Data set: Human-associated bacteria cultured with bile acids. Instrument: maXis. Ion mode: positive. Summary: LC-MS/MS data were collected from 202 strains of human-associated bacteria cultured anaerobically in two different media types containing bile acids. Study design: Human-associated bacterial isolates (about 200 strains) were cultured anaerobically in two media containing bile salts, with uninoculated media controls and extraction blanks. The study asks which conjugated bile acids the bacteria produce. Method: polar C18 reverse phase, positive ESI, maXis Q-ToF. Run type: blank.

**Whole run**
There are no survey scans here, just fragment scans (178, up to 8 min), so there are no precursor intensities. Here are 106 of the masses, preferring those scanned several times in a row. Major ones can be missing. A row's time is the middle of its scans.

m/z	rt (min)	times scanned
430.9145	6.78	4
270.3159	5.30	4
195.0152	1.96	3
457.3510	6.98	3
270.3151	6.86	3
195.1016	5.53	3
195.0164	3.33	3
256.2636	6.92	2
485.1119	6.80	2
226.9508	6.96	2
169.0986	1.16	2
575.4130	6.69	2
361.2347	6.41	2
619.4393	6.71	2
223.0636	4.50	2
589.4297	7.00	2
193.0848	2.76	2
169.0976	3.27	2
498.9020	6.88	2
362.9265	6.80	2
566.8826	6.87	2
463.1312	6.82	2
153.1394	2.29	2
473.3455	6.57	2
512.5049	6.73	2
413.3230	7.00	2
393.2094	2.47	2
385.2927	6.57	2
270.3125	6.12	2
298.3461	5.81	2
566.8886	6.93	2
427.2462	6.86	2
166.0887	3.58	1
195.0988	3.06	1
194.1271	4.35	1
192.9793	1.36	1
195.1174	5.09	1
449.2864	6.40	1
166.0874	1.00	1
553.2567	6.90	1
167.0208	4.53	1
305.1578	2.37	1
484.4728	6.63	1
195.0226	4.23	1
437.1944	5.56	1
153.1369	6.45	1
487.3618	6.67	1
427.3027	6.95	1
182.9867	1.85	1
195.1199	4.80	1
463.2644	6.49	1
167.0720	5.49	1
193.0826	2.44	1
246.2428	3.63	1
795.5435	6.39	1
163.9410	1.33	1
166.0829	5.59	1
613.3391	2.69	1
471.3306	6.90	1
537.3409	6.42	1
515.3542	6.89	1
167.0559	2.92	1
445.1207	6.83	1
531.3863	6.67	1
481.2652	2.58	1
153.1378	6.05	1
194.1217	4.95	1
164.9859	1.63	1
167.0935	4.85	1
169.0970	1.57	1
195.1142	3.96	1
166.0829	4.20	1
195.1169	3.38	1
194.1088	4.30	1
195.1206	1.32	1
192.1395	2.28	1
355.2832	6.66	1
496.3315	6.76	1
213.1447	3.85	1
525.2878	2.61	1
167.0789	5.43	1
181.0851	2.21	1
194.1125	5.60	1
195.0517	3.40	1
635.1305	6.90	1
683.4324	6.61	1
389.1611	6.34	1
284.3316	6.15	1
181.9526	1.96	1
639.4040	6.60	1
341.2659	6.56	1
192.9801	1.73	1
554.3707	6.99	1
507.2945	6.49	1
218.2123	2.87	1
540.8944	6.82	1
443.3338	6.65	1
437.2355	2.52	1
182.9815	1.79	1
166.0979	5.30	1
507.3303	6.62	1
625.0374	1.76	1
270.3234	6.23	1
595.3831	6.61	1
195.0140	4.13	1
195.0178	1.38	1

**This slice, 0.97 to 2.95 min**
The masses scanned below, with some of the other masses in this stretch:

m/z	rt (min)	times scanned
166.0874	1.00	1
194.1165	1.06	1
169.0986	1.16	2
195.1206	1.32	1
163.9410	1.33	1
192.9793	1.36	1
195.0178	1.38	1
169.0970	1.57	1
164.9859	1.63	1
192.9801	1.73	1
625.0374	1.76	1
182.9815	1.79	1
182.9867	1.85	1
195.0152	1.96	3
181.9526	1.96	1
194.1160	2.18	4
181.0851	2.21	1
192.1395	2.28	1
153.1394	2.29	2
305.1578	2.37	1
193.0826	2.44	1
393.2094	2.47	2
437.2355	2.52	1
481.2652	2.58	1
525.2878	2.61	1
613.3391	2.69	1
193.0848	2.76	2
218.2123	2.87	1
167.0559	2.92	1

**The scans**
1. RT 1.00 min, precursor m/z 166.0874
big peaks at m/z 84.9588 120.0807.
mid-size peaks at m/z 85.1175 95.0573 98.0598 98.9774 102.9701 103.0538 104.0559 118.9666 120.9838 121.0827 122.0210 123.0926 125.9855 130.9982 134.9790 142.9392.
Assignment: Best ion formula, uncertain: C9H12NO2+. A better scan would help confirm this. Much of the strong signal is not assigned to this ion.

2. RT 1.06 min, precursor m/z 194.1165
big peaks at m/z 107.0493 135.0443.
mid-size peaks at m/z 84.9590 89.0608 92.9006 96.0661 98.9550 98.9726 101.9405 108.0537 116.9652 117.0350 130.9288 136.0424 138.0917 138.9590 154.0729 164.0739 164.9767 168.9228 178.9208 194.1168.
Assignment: Best ion formula, uncertain: C11H16NO2+. A better scan would help confirm this. (p = 0.90).
Peak formulas, by exact mass: 194.1168: C11H16NO2+ (precursor); 138.0917: C8H12NO+ loss of C3H4O; 135.0443: C8H7O2+ loss of C3H9N; 107.0493: C7H7O+ loss of C4H9NO

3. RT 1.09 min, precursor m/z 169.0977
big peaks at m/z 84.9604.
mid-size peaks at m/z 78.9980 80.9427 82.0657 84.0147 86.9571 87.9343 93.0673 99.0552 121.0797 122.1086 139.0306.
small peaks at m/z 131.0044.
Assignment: Best ion formula, uncertain: C8H13N2O2+. A better scan would help confirm this. Much of the strong signal is not assigned to this ion.

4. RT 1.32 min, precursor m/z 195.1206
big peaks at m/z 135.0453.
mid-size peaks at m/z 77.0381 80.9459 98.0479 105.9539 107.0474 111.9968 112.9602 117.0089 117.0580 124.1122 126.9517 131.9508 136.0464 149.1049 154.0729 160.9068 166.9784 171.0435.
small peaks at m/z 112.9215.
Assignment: Best ion formula, uncertain: C11H16NO2+. What was isolated is the M+1 isotope of that ion.

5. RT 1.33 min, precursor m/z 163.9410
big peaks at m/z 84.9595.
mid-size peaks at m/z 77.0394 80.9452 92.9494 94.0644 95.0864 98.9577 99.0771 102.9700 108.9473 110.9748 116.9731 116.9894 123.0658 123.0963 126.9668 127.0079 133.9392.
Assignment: Likely inorganic or metal-containing ion. (p = 0.65)

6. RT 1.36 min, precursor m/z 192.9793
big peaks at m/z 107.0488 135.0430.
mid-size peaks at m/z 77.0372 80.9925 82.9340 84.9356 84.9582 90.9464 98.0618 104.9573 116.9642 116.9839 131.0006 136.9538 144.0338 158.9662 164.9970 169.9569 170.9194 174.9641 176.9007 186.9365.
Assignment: Likely inorganic or metal-containing ion. (p = 0.65)

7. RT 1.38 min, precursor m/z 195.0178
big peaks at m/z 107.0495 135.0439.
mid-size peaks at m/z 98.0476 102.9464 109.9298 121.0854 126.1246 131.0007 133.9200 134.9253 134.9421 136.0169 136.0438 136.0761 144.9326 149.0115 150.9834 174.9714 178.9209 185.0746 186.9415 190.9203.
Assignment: No formula scored well. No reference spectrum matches.

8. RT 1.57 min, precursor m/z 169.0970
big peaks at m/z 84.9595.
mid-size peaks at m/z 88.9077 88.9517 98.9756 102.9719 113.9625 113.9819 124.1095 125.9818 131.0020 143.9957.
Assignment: Best ion formula, uncertain: C8H13N2O2+. Possibly formed in the source. Much of the strong signal is not assigned to this ion.

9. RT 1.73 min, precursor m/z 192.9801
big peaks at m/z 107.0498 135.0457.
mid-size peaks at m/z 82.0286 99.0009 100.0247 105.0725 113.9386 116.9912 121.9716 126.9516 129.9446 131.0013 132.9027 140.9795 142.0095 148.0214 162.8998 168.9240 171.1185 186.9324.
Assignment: No formula scored well. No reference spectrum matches.

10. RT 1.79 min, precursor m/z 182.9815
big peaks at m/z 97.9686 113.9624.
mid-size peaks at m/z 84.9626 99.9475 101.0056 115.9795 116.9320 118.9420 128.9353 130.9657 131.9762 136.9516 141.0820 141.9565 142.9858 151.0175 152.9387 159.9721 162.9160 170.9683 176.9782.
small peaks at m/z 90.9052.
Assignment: Likely inorganic or metal-containing ion. (p = 0.65)

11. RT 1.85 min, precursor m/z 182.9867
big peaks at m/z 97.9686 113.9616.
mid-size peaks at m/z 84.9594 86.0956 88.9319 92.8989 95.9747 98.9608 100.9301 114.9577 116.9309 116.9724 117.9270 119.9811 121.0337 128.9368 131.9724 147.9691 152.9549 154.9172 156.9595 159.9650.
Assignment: Likely inorganic or metal-containing ion. (p = 0.65)

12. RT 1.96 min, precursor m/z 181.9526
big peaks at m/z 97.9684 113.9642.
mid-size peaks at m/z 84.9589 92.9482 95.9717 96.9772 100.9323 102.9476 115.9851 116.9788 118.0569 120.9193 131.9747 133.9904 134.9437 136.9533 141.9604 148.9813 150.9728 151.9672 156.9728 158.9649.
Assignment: Likely inorganic or metal-containing ion. (p = 0.65)

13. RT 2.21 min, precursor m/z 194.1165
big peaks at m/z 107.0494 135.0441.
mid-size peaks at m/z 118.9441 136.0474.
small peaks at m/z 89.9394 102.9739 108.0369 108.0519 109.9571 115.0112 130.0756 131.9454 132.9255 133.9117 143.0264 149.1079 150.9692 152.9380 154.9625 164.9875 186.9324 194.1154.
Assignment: Ion formula C11H16NO2+; adduct and structure open. A better scan would help confirm this. (p = 0.93).
Peak formulas, by exact mass: 194.1154: C11H16NO2+ (precursor); 135.0441: C8H7O2+ loss of C3H9N; 107.0494: C7H7O+ loss of C4H9NO
Ranked candidates: (4-carboxyphenyl)methyl-trimethylazanium, C[N+](C)(C)Cc1ccc(C(=O)O)cc1 as [M]+: 0.11; 2-phenyl-2-(trimethylazaniumyl)acetate, C[N+](C)(C)C(C(=O)[O-])c1ccccc1 as [M+H]+: 0.03; C[N+](C)(C)CC(=O)c1ccc(O)cc1 as [M]+ (in silico): 0.03; none of these: 0.83

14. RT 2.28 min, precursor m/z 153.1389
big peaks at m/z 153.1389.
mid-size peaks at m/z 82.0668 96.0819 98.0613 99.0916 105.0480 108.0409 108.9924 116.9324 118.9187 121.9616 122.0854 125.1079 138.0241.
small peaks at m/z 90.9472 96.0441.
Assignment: Best ion formula, uncertain: C9H17N2+.

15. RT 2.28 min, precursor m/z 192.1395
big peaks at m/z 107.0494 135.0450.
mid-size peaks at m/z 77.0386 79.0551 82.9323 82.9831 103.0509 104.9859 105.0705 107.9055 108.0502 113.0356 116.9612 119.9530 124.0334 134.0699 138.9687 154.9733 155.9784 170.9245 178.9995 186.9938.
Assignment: Best ion formula, uncertain: C12H18NO+. A better scan would help confirm this. Much of the strong signal is not assigned to this ion.

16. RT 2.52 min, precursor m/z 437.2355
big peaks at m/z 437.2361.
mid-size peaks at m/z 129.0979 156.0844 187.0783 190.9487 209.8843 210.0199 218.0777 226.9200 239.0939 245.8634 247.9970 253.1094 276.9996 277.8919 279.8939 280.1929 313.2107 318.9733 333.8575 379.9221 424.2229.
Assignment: Best ion formula, uncertain: C19H34N4NaO6+. This ion alone may not settle the call.

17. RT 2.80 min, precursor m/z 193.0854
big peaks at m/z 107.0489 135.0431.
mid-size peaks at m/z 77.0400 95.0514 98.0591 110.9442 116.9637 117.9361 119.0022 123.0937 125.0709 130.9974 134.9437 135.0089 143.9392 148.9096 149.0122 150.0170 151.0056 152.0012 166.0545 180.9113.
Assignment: Likely formula C11H12O3 ([M+H]+, ion C11H13O3+). A better scan would help confirm this. (p = 0.79).
Peak formulas, by exact mass: 135.0431: C8H7O2+ loss of C3H6O; 107.0489: C7H7O+ loss of C4H6O2
Ranked candidates for C11H12O3 [M+H]+: Piperonyl acetone, CC(=O)CCc1ccc2c(c1)OCO2: 0.21; 2,2-dimethyl-4H-1,3-benzodioxine-6-carbaldehyde, CC1(C)OCc2cc(C=O)ccc2O1: 0.07; none of these: 0.72

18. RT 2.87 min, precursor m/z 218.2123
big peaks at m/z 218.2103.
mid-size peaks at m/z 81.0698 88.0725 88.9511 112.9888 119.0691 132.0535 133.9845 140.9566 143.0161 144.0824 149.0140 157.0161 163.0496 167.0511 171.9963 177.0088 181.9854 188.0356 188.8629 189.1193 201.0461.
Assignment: Ion formula C12H28NO2+; adduct and structure open. A better scan would help confirm this.

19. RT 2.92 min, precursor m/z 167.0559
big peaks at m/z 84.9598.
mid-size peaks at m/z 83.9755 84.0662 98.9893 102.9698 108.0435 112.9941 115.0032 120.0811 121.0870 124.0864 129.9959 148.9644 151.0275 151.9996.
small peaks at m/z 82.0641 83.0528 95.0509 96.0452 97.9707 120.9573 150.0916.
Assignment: No formula scored well. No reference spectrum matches.

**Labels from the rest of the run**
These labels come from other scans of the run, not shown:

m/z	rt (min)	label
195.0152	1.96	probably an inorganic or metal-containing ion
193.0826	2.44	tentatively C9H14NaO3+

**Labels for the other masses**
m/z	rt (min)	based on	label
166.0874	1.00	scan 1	tentatively C9H12NO2+ (the spectrum may be mixed)
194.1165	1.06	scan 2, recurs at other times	tentatively C11H16NO2+ (perhaps background, or a peak's tail)
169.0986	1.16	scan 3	tentatively C8H13N2O2+ (the spectrum may be mixed)
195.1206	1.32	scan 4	perhaps an isotope peak of C11H16NO2+
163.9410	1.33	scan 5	probably an inorganic or metal-containing ion
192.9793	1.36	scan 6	probably an inorganic or metal-containing ion
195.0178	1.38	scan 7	unknown
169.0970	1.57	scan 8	tentatively C8H13N2O2+ (the spectrum may be mixed)
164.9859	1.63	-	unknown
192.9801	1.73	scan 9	unknown
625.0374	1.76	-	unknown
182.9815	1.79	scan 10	probably an inorganic or metal-containing ion
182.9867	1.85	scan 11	probably an inorganic or metal-containing ion
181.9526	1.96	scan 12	probably an inorganic or metal-containing ion
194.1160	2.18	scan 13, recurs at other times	probably C11H16NO2+ (perhaps background, or a peak's tail)
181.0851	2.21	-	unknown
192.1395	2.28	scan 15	tentatively C12H18NO+ (the spectrum may be mixed)
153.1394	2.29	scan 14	tentatively C9H17N2+
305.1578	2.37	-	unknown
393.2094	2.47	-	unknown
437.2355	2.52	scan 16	tentatively C19H34N4NaO6+
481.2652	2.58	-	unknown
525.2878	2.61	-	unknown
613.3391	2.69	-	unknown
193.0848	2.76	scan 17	probably C11H12O3 [M+H]+
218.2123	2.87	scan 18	probably C12H28NO2+
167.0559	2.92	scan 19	unknown